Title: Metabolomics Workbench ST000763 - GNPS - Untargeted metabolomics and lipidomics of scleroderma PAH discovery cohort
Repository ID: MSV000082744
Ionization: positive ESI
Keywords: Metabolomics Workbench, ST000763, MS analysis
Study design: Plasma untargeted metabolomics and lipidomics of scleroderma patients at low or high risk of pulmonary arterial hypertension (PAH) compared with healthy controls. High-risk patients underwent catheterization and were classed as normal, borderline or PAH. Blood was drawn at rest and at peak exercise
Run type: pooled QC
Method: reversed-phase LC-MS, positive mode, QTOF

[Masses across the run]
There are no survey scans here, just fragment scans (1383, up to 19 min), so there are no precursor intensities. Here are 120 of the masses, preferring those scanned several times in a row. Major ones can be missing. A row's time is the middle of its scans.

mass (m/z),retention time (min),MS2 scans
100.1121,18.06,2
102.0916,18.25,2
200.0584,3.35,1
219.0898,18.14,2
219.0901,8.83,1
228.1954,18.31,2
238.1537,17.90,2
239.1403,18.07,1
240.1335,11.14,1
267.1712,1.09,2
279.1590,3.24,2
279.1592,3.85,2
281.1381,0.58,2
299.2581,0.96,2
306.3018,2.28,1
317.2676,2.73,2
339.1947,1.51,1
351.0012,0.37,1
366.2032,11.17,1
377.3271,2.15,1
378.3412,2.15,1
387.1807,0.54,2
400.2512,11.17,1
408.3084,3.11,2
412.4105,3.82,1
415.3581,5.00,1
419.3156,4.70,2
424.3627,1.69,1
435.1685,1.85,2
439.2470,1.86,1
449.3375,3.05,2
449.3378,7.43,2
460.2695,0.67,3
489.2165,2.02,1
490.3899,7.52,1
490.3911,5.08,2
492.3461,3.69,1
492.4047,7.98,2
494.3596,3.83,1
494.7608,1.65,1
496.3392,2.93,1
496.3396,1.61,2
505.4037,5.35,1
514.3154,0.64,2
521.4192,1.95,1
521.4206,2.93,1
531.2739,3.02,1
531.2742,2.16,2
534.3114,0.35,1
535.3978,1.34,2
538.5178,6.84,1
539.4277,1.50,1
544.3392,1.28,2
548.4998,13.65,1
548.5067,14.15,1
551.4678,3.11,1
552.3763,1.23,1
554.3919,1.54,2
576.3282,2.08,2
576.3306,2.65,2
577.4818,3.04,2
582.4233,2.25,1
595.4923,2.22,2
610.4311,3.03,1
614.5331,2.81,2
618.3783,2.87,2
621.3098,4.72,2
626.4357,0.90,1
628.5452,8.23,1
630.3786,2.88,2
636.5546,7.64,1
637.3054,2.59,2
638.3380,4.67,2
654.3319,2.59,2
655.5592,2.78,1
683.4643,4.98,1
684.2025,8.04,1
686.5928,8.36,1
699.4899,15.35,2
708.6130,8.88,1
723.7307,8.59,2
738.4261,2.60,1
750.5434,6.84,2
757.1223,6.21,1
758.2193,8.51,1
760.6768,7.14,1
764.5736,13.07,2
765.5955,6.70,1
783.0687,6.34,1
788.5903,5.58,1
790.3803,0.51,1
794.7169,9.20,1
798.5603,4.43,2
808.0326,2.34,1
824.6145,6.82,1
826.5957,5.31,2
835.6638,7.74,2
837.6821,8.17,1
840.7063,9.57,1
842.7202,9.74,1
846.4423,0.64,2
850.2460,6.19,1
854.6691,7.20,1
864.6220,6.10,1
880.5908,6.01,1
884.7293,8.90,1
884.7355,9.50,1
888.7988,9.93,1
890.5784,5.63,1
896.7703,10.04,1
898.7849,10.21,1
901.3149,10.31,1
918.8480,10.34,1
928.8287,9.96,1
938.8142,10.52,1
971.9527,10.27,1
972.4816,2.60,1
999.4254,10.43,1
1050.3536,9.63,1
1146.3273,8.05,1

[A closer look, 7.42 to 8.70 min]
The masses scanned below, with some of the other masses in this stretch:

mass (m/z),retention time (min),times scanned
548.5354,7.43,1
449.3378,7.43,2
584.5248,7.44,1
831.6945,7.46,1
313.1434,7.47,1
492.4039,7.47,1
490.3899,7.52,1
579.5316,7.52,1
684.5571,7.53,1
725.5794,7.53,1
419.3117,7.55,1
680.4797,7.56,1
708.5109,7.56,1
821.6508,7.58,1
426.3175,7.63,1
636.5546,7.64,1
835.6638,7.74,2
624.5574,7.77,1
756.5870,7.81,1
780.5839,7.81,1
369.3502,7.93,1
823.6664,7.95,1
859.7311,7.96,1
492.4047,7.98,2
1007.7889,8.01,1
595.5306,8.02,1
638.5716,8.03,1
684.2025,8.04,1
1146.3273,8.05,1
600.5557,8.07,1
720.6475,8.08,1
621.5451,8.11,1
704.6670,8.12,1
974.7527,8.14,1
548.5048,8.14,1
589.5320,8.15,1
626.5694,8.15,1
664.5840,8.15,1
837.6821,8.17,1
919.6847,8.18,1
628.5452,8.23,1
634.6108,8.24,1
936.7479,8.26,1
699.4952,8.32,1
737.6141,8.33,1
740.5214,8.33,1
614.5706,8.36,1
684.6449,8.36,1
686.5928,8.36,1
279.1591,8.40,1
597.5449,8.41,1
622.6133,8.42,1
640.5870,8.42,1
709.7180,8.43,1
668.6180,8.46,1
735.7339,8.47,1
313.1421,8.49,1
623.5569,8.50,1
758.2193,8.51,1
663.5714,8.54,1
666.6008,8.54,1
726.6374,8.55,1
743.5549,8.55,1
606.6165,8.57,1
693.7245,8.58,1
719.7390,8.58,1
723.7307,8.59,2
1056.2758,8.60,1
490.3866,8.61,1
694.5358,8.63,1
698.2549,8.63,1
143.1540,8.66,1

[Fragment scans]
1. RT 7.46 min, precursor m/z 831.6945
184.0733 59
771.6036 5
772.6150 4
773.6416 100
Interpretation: Probably SM 42:1;O3, C47H95N2O7P, as [M+H]+. A better scan would help confirm this. Estimated probability 0.77.
Peak assignments: 184.0733: C5H15NO4P+; 773.6416: C45H90O7P+ (loss of C2H6N2)

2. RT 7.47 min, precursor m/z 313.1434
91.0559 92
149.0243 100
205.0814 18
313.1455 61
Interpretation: Composition C19H21O4+; not identified further. A better scan would help confirm this.

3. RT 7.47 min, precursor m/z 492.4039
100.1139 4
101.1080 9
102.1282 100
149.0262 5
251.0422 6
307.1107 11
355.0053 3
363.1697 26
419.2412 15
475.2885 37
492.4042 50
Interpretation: Best ion formula, uncertain: C30H54NO4+. A better scan would help confirm this. Estimated probability 0.77.

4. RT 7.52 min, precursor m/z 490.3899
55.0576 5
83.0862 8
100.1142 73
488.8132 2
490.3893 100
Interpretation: Best ion formula, uncertain: C30H52NO4+. A better scan would help confirm this.

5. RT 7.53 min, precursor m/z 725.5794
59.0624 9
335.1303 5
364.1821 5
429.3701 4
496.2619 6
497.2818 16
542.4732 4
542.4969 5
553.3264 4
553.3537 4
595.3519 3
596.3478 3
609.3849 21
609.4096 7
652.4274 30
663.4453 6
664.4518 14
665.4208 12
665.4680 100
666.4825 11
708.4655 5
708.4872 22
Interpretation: Best ion formula, uncertain: C45H77N2O5+. Another ion of the same compound would help confirm this. Some main peaks are unassigned, so the spectrum may be mixed.

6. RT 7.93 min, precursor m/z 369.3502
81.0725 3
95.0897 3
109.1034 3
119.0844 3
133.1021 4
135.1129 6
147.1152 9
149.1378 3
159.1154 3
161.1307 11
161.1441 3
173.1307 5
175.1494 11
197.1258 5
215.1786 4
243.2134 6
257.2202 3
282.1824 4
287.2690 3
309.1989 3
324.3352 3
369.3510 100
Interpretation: Best ion formula, uncertain: C27H45+.

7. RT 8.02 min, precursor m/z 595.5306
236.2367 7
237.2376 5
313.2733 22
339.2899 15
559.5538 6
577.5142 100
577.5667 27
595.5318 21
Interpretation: Composition C37H71O5+; not identified further.

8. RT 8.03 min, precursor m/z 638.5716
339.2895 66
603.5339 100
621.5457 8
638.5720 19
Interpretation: Level 3: DG 18:1_18:1 | C39H72O5 | [M+NH4]+.
Peak assignments: 339.2895: C21H39O3+; 603.5339: C39H71O4+ (loss of H2O + NH3); 621.5457: C39H73O5+ (loss of NH3); 638.5720: C39H76NO5+ precursor

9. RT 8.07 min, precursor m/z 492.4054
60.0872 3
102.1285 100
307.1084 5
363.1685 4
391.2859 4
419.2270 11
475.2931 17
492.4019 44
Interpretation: By mass alone: 102.1285 C6H16N+. Formula candidates: C30H54NO4+ 0.56. If right, neutral C30H53NO4, [M+H]+.

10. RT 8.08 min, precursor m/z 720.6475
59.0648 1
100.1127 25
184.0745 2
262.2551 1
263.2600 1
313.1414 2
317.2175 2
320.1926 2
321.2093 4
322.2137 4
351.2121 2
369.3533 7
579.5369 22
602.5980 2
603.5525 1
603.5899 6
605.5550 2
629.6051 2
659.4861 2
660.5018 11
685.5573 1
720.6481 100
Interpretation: Best ion formula, uncertain: C45H86NO5+. Estimated probability 0.54.
Ranked candidates for C45H85NO5 [M+H]+: CCCCCCCCC=CCCCCCCCC(=O)OCC(COCCN(CC)CC)OC(=O)CCCCCCCC=CCCCCCCCC 0.49; other 0.51
Peak assignments: 100.1127: C6H14N+; 322.2137: C19H30O4+•; 369.3533: C27H45+; 579.5369: C37H71O4+; 603.5525: C43H71O+; 603.5899: C44H75+; 629.6051: C39H81O5+ (loss of C6H5N); 720.6481: C45H86NO5+ precursor

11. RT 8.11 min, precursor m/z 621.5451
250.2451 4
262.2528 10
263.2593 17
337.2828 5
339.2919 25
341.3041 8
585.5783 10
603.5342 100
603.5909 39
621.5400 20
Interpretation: Appears at about the same time as scan 8, and together they fit one molecule, C39H72O5, as [M+NH4]+ there and [M+H]+ here. So this ion is probably C39H73O5+.
Peak assignments: 339.2919: C21H39O3+; 341.3041: C21H41O3+; 603.5342: C39H71O4+ (loss of H2O); 621.5400: C39H73O5+ precursor

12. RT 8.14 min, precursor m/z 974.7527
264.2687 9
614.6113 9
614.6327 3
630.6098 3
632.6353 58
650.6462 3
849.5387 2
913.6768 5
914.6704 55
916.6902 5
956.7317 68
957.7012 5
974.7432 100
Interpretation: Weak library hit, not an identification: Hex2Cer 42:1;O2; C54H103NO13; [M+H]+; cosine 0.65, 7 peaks.

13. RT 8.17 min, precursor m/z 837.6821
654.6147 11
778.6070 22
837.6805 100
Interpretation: Probably SM 42:1;O2, C47H95N2O6P, as [M+Na]+. Estimated probability 0.86.
Peak assignments: 778.6070: C44H86NNaO6P+ (loss of C3H9N); 837.6805: C47H95N2NaO6P+ precursor

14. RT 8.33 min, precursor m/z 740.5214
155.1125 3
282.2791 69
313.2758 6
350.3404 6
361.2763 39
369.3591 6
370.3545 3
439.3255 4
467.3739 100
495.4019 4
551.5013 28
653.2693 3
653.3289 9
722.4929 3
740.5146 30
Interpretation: Tentatively CCC=CCC=CCC=CCC=CCCCCCCC(=O)OCC(O)COP(=O)(O)OCCNC(=O)CCCCCCCCCCCCCCC or a related isomer (C41H74NO8P, [M+H]+). Estimated probability 0.51. Likely class: Glycerophospholipids.
Peak assignments: 282.2791: C18H36NO+; 313.2758: C19H37O3+; 350.3404: C23H44NO+; 467.3739: C28H51O5+; 551.5013: C35H67O4+

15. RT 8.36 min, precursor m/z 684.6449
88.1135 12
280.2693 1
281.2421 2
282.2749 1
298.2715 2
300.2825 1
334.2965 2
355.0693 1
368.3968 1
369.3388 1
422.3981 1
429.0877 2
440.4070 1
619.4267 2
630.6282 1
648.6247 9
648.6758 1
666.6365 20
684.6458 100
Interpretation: Precursor loses H2O to 666.6365, 2 H2O to 648.6247.

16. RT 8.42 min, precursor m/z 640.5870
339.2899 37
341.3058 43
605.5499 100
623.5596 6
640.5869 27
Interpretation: [M+NH4]+ of DG 18:0_18:1, C39H74O5 (rule-based lipid annotation).
Peak assignments: 339.2899: C21H39O3+; 341.3058: C21H41O3+; 605.5499: C39H73O4+ (loss of H2O + NH3); 623.5596: C39H75O5+ (loss of NH3); 640.5869: C39H78NO5+ precursor

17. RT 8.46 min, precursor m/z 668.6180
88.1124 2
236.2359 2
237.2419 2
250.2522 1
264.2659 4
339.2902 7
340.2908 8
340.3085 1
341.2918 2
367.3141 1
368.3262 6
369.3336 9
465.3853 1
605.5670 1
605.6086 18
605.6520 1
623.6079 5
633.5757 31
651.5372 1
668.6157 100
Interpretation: Best ion formula, uncertain: C41H82NO5+.

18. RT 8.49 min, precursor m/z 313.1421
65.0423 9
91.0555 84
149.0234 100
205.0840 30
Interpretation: Composition C19H21O4+; not identified further. A better scan would help confirm this.

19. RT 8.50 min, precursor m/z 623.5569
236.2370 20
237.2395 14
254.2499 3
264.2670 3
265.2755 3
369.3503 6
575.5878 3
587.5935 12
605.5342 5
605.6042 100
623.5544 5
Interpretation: Elutes with scan 16, and together they fit one molecule, C39H74O5, as [M+NH4]+ there and [M+H]+ here. The ion is then C39H75O5+.

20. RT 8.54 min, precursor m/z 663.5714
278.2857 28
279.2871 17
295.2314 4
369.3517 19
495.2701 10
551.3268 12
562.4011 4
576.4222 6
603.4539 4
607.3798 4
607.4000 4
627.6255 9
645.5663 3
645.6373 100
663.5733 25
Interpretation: Composition C45H75O3+; not identified further. A better scan would help confirm this. Some main peaks are unassigned, so the spectrum may be mixed.

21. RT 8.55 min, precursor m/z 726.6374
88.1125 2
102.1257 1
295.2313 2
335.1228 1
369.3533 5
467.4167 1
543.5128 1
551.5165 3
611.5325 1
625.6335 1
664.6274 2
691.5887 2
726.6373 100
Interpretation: Best ion formula, uncertain: C47H84NO4+. A better scan would help confirm this. Estimated probability 0.72.
Peak assignments: 295.2313: C21H29N+•; 369.3533: C27H45+; 543.5128: C37H67O2+; 551.5165: C39H67O+; 726.6373: C47H84NO4+ precursor

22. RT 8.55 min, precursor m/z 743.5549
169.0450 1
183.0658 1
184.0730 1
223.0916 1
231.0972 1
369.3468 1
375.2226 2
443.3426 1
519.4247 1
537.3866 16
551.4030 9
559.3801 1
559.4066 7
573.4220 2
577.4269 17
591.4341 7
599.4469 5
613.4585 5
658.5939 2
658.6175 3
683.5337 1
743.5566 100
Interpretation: Best ion formula, uncertain: C47H76NaO5+. Another ion of the same compound would help confirm this.

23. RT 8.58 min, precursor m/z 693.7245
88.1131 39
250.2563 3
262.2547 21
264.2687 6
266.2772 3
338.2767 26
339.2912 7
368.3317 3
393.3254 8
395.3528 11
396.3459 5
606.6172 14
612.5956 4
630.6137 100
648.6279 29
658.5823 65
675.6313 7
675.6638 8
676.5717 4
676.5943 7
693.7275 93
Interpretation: Likely inorganic or metal-containing ion. A better scan would help confirm this. Estimated probability 0.78.

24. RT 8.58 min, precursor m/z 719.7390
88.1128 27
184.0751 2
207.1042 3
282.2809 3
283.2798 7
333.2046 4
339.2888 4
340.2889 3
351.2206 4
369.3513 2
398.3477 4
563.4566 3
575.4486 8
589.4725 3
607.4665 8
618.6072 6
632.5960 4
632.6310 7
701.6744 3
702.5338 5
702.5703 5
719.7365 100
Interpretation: By mass alone: 88.1128 C5H14N+. Formula candidates: C47H95N2O2+ 0.13.

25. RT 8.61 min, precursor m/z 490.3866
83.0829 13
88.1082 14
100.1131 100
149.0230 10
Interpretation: Best ion formula, uncertain: C30H52NO4+. Estimated probability 0.87.
Peak assignments: 100.1131: C6H14N+; 149.0230: C8H5O3+

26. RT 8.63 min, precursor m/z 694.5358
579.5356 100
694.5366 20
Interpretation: Composition C37H77NO8P+; not identified further. Another ion of the same compound would help confirm this.

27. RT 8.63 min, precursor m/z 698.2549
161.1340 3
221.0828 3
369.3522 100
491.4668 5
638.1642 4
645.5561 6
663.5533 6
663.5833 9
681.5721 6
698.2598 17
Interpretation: Likely siloxane background ion. A better scan would help confirm this. Estimated probability 0.93.

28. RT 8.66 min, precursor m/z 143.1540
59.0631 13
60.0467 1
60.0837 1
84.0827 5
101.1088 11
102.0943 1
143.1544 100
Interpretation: Best ion formula, uncertain: C8H19N2+. A better scan would help confirm this.

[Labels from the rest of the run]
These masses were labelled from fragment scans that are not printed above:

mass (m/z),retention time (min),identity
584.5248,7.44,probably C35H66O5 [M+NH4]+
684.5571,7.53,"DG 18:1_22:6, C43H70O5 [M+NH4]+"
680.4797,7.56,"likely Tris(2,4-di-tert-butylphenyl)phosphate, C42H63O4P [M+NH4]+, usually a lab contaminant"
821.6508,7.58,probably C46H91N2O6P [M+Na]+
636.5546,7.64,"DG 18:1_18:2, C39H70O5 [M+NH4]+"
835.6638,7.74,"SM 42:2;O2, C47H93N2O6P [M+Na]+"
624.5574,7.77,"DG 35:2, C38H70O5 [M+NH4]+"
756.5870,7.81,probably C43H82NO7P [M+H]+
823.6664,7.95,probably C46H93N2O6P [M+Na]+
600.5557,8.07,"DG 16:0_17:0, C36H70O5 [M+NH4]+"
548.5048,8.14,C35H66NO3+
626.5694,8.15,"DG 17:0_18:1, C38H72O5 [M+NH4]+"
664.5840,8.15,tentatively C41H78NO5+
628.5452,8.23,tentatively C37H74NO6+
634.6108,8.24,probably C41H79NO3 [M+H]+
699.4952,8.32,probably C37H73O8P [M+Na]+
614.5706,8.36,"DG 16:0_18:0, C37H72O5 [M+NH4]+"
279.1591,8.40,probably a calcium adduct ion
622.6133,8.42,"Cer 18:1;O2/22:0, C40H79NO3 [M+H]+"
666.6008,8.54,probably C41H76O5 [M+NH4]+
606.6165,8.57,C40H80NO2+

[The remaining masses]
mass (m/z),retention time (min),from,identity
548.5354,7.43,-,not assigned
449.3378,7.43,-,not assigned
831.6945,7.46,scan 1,"likely SM 42:1;O3, C47H95N2O7P [M+H]+"
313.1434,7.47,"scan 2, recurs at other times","probably C19H21O4+ (perhaps background, or a peak's tail)"
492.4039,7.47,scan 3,tentatively C30H54NO4+
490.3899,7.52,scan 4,tentatively C30H52NO4+
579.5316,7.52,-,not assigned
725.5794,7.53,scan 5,tentatively C45H77N2O5+ (the spectrum may be mixed)
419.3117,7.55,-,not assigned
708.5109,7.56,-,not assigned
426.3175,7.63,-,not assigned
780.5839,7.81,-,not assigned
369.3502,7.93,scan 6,tentatively C27H45+
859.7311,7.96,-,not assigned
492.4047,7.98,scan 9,not assigned
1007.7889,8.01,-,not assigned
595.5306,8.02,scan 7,probably C37H71O5+
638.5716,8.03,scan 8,"DG 18:1_18:1, C39H72O5 [M+NH4]+"
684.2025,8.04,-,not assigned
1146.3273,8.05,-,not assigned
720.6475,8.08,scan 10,tentatively C45H86NO5+
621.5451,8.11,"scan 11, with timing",probably [M+H]+ of the molecule that gives 638.5716 (DG 18:1_18:1)
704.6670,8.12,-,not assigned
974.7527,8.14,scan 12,not assigned
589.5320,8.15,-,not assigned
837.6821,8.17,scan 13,"likely SM 42:1;O2, C47H95N2O6P [M+Na]+"
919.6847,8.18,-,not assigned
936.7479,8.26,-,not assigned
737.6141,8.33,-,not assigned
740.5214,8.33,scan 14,"tentatively CCC=CCC=CCC=CCC=CCCCCCCC(=O)OCC(O)COP(=O)(O)OCCNC(=O)CCCCCCCCCCCCCCC or an isomer, C41H74NO8P [M+H]+"
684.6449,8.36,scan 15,not assigned
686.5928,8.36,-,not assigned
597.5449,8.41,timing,probably [M+H]+ of the molecule that gives 614.5706 (DG 16:0_18:0)
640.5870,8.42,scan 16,"DG 18:0_18:1, C39H74O5 [M+NH4]+"
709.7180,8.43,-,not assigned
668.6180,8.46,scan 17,tentatively C41H82NO5+
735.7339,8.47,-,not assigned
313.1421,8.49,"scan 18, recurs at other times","probably C19H21O4+ (perhaps background, or a peak's tail)"
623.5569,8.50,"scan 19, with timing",probably [M+H]+ of the molecule that gives 640.5870 (DG 18:0_18:1)
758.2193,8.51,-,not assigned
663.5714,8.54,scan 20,probably C45H75O3+ (the spectrum may be mixed)
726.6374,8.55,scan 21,tentatively C47H84NO4+
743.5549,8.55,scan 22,tentatively C47H76NaO5+
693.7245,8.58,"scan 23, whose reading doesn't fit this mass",not assigned
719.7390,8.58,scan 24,not assigned
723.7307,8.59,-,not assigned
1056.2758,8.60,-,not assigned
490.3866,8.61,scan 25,tentatively C30H52NO4+
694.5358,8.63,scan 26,probably C37H77NO8P+
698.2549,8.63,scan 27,probably a siloxane background ion
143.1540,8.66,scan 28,tentatively C8H19N2+

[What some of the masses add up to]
- At 8.03 min, 2 masses probably come from one molecule, DG 18:1_18:1 (C39H72O5): 638.5716 [M+NH4]+ and 621.5451 [M+H]+.
- At 8.36 min, 2 masses probably come from one molecule, DG 16:0_18:0 (C37H72O5): 614.5706 [M+NH4]+ and 597.5449 [M+H]+.
- At 8.42 min, 2 masses probably come from one molecule, DG 18:0_18:1 (C39H74O5): 640.5870 [M+NH4]+ and 623.5569 [M+H]+.